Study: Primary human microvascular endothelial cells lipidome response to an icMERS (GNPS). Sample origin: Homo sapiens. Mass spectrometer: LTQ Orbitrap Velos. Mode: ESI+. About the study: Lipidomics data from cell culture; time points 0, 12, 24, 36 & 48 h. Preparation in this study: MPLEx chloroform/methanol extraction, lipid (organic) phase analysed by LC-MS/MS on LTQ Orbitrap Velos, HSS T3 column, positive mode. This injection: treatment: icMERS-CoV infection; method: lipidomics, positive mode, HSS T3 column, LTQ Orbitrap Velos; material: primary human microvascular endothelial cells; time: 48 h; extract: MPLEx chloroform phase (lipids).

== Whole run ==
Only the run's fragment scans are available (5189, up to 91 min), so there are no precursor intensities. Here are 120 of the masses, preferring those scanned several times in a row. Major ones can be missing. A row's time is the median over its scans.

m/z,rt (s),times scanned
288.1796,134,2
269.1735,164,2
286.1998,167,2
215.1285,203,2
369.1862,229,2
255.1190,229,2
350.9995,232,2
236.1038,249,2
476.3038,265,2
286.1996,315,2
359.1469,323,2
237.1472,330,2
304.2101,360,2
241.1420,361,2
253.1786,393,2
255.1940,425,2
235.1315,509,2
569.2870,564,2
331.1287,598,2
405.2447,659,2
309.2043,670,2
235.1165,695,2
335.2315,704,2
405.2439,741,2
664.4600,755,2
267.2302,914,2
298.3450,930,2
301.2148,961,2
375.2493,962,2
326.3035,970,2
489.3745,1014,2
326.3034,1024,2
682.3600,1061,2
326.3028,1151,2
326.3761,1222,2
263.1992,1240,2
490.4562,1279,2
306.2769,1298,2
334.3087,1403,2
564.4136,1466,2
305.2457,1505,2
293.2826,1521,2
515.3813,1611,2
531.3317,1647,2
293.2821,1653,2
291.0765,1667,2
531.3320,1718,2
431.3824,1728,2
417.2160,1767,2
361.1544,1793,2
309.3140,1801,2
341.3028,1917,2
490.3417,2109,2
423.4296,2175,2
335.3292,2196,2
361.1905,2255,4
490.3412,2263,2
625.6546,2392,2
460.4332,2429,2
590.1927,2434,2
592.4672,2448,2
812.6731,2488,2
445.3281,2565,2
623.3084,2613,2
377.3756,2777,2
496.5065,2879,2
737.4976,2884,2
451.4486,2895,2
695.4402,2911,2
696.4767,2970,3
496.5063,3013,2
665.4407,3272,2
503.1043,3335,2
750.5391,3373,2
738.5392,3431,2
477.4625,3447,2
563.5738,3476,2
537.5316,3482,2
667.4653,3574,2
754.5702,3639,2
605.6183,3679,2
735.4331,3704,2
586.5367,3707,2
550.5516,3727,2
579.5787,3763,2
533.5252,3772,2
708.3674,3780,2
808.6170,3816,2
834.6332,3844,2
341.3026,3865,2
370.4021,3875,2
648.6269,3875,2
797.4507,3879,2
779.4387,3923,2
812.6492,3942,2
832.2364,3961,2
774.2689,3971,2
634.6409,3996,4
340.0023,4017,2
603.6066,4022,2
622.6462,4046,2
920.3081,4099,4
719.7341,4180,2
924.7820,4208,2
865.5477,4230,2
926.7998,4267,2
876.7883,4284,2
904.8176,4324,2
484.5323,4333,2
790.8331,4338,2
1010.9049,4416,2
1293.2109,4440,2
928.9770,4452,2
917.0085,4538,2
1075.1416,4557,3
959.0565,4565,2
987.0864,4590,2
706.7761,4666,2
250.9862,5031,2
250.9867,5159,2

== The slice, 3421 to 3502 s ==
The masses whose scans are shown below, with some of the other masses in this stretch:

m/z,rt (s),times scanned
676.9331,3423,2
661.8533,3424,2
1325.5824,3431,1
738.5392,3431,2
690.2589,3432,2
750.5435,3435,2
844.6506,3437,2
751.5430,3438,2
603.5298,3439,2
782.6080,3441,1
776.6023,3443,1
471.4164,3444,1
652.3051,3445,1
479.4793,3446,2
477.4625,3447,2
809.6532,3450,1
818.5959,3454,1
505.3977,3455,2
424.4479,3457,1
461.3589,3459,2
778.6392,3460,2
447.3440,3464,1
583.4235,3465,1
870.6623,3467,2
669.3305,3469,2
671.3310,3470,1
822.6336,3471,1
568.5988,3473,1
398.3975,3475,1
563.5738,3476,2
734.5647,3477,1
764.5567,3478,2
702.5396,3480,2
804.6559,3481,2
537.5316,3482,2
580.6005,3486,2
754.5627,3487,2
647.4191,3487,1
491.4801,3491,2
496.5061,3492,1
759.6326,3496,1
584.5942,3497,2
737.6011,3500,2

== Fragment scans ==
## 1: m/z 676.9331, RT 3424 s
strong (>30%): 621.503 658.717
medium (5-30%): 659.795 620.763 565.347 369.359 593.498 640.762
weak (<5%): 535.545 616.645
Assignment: Likely inorganic or metal-containing ion.

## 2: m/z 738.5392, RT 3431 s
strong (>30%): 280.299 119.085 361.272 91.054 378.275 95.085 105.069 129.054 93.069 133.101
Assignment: Assigned product ions: 280.299 C19H38N+, 119.085 C9H11+. Ion formula C42H77NO7P+; adduct and structure open.

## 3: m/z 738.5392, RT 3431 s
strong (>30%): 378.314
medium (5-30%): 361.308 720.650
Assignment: Ion formula C42H77NO7P+; adduct and structure open. A better scan would help confirm this.

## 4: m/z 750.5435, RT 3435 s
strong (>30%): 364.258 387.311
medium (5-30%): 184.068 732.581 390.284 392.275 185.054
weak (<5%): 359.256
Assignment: Fragments: 364.258 C18H39NO4P+, 359.256 C23H35O3+. Best ion formula, uncertain: C43H77NO7P+.

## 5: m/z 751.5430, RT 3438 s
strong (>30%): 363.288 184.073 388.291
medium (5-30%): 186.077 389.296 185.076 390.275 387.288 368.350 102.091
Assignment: Best ion formula, uncertain: C43H77NO7P+. Likely class: Glycerophospholipids. The selected precursor is its M+1 isotope peak.

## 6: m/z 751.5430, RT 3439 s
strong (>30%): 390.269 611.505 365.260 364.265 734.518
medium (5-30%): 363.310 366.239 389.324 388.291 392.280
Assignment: Best ion formula, uncertain: C43H77NO7P+. The selected precursor is its M+1 isotope peak.

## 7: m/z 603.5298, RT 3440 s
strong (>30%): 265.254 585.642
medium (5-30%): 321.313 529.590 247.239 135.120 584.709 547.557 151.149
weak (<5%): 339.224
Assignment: Best ion formula, uncertain: C39H71O4+.

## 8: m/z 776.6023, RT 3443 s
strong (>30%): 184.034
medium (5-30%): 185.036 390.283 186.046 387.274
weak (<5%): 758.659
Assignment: Best ion formula, uncertain: C46H82NO8+. A better scan would help confirm this. Much of the strong signal is not assigned to this ion.

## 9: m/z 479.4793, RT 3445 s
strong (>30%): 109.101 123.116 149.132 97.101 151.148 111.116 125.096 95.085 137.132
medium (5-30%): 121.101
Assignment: Peaks explained: 149.132 C11H17+, 123.116 C9H15+, 109.101 C8H13+, 97.101 C7H13+. Formula only (level 4): ion C32H63O2+; adduct uncertain.

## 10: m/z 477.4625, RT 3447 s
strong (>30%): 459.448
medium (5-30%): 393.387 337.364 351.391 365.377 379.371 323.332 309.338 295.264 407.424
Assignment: Ion formula C32H61O2+; adduct and structure open. A better scan would help confirm this.

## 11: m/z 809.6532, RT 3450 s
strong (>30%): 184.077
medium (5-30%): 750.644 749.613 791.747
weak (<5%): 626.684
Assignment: Best ion formula, uncertain: C47H90N2O6P+. A better scan would help confirm this.

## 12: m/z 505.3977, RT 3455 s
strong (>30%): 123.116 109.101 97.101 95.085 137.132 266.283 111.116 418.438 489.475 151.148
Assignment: Candidate ion formulas, none certain: C30H53N2O4+, score 0.40. By mass alone: 137.132 C10H17+, 123.116 C9H15+, 109.101 C8H13+, 97.101 C7H13+, 95.085 C7H11+.

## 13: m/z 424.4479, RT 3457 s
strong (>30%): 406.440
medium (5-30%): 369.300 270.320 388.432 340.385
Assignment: Ion formula C28H58NO+; adduct and structure open.

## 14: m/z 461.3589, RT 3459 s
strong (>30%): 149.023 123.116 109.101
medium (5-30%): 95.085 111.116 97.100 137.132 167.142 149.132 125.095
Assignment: Peaks explained: 149.023 C8H5O3+, 123.116 C9H15+, 109.101 C8H13+, 95.085 C7H11+. C29H49O4+; most likely C29H48O4 as [M+H]+. No structure assigned.

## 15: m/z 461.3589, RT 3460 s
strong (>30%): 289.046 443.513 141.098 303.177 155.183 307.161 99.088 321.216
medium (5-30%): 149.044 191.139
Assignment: Ion formula C29H49O4+; adduct and structure open. A better scan would help confirm this. Much of the strong signal is not assigned to this ion.

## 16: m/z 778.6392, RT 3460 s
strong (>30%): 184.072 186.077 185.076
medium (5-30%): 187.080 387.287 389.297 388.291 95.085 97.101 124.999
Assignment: By mass alone: 97.101 C7H13+, 95.085 C7H11+.

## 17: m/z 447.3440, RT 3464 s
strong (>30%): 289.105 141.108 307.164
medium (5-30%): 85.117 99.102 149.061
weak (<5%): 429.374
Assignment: Best ion formula, uncertain: C28H47O4+. A better scan would help confirm this. Much of the strong signal is not assigned to this ion.

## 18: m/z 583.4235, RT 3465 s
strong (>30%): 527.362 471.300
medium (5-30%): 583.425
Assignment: Assigned ions: 527.362 C33H52O3P+, 471.300 C29H44O3P+. C37H60O3P+; most likely C37H59O3P as [M+H]+. No structure assigned.
Possible structures for C37H59O3P [M+H]+ (probability):
- CCCCC(CC)COP1Oc2c(cc(C(C)(C)C)cc2C(C)(C)C)Cc2cc(C(C)(C)C)cc(C(C)(C)C)c2O1, p=18%
- CCCCCCCCOP1Oc2c(cc(C(C)(C)C)cc2C(C)(C)C)Cc2cc(C(C)(C)C)cc(C(C)(C)C)c2O1, p=11%
- CCCCCCCCOc1c(C(C)(C)C)cc(C(C)(C)C)c2c1Cc1cc(C(C)(C)C)cc(C(C)(C)C)c1OPO2, p=3%
- other, p=68%

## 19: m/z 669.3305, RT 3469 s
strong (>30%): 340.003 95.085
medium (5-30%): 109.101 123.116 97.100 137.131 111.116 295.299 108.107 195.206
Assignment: By mass alone: 137.131 C10H17+, 123.116 C9H15+, 109.101 C8H13+, 97.100 C7H13+, 95.085 C7H11+.

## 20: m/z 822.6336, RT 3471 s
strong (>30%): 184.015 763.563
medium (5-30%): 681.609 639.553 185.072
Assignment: C48H89NO7P+; most likely C48H88NO7P as [M+H]+. No structure assigned. A better scan would help confirm this.

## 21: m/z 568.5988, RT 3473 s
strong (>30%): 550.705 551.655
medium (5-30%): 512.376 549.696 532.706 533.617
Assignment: Ion formula C37H78NO2+; adduct and structure open. A better scan would help confirm this.

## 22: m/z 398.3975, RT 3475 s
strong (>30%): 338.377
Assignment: C25H52NO2+; most likely C25H51NO2 as [M+H]+. No structure assigned. A better scan would help confirm this.

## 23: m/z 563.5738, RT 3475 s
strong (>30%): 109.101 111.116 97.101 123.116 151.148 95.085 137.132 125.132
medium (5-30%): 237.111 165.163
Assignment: Assigned ions: 111.116 C8H15+, 109.101 C8H13+, 97.101 C7H13+. C38H75O2+; most likely C38H74O2 as [M+H]+. No structure assigned.

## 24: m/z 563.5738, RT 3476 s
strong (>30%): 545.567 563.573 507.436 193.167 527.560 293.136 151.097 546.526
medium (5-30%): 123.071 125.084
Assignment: Ion formula C38H75O2+; adduct and structure open. A better scan would help confirm this. Much of the strong signal is not assigned to this ion.

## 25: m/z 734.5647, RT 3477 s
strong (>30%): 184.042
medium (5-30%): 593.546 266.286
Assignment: Best ion formula, uncertain: C40H81NO8P+. Likely class: Glycerophospholipids.

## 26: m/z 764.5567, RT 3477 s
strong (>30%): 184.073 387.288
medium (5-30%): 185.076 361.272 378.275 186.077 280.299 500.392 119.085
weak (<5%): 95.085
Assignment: Assigned product ions: 387.288 C25H39O3+, 361.272 C23H37O3+, 184.073 C5H15NO4P+. Lipid: PC O-36:6 (C44H78NO7P, [M+H]+).

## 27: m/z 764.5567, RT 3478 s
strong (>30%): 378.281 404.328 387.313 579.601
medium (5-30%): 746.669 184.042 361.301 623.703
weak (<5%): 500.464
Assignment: Ion formula C44H79NO7P+; adduct and structure open. A better scan would help confirm this.

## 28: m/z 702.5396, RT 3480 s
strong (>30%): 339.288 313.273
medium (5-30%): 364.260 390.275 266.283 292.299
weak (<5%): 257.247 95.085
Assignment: Ion formula C39H77NO7P+; adduct and structure open. Likely class: Glycerophospholipids.

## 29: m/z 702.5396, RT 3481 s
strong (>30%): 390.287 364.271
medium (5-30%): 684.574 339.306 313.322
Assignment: Ion formula C39H77NO7P+; adduct and structure open. Likely class: Glycerophospholipids. A better scan would help confirm this.

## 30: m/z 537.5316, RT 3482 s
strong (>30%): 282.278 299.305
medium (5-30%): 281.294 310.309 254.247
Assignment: Assigned product ions: 310.309 C20H40NO+, 299.305 C18H39N2O+, 282.278 C18H36NO+, 281.294 C18H37N2+. [M+H]+ of C34H68N2O2; a weak lead is N-[2-(hexadecanoylamino)ethyl]hexadecanamide, CCCCCCCCCCCCCCCC(=O)NCCNC(=O)CCCCCCCCCCCCCCC or something close to it. Likely class: Fatty Acyls.

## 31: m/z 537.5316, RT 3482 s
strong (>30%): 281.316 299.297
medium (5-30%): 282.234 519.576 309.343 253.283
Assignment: Best ion formula, uncertain: C34H69N2O2+. A better scan would help confirm this. Much of the strong signal is not assigned to this ion.

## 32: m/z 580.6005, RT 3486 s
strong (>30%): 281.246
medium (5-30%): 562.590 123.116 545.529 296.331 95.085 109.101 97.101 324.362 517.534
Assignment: Assigned product ions: 562.590 C38H76NO+, 281.246 C18H33O2+. C38H78NO2+; most likely C38H77NO2 as [M+H]+. No structure assigned.

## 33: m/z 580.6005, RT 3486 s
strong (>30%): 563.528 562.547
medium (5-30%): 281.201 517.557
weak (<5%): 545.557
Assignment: Best ion formula, uncertain: C38H78NO2+. A better scan would help confirm this. Much of the strong signal is not assigned to this ion.

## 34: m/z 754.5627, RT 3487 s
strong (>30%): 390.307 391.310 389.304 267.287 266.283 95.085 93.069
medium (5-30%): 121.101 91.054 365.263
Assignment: By mass alone: 121.101 C9H13+, 95.085 C7H11+, 93.069 C7H9+, 91.054 C7H7+. Often a marker: 91.054 (benzyl or tropylium); isomers are possible.

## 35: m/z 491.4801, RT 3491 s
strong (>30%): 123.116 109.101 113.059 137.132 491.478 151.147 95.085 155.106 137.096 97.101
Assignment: Assigned ions: 123.116 C9H15+, 109.101 C8H13+. Best ion formula, uncertain: C33H63O2+.

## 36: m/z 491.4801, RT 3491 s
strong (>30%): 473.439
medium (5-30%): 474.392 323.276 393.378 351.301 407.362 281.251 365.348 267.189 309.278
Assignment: Best ion formula, uncertain: C33H63O2+. A better scan would help confirm this. Much of the strong signal is not assigned to this ion.

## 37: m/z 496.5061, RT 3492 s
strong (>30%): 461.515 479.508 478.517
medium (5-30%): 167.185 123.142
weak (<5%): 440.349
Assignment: Best ion formula, uncertain: C32H66NO2+. A better scan would help confirm this.

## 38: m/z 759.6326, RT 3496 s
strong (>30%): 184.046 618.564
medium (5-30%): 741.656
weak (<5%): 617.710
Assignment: Best ion formula, uncertain: C43H88N2O6P+.

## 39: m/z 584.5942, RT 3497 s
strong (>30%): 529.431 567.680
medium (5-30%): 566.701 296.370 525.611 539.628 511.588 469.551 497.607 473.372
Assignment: Likely inorganic or metal-containing ion.

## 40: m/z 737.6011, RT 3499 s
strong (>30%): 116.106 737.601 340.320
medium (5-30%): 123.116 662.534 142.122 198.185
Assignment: Candidate ion formulas, none certain: C43H81N2O7+, score 0.47. By mass alone: 142.122 C8H16NO+, 123.116 C9H15+, 116.106 C6H14NO+.

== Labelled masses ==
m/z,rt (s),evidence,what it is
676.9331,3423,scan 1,probably an inorganic or metal-containing ion
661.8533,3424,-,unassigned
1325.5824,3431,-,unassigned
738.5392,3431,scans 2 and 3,C42H77NO7P+
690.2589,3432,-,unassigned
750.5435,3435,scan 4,tentatively C43H77NO7P+
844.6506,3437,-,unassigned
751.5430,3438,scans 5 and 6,perhaps an isotope peak of C43H77NO7P+
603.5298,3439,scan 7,tentatively C39H71O4+
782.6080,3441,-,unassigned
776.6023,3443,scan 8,tentatively C46H82NO8+ (the spectrum may be mixed)
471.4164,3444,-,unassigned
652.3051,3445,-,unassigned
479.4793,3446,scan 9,C32H63O2+
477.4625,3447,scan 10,probably C32H61O2+
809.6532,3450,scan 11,tentatively C47H90N2O6P+
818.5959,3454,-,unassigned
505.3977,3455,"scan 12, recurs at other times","unassigned (perhaps background, or a peak's tail)"
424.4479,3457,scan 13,C28H58NO+
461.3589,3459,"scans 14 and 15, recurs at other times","probably C29H48O4 [M+H]+ (perhaps background, or a peak's tail)"
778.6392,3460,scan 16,unassigned
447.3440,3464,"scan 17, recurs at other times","tentatively C28H47O4+ (the spectrum may be mixed) (perhaps background, or a peak's tail)"
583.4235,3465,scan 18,probably C37H59O3P [M+H]+
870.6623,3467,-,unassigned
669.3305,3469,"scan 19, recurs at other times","unassigned (perhaps background, or a peak's tail)"
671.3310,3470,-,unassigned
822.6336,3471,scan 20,probably C48H88NO7P [M+H]+
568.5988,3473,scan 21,probably C37H78NO2+
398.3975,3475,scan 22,probably C25H51NO2 [M+H]+
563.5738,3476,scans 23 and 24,probably C38H74O2 [M+H]+
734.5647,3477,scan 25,tentatively C40H81NO8P+
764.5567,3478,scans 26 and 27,"PC O-36:6, C44H78NO7P [M+H]+"
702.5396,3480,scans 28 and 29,C39H77NO7P+
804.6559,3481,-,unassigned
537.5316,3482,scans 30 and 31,"tentatively N-[2-(hexadecanoylamino)ethyl]hexadecanamide or an isomer, C34H68N2O2 [M+H]+, usually a lab contaminant"
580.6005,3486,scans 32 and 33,probably C38H77NO2 [M+H]+
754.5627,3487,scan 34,unassigned
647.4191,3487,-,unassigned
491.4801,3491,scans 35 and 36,tentatively C33H63O2+
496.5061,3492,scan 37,tentatively C32H66NO2+
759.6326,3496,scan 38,tentatively C43H88N2O6P+
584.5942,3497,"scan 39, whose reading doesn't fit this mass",unassigned
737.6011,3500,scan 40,unassigned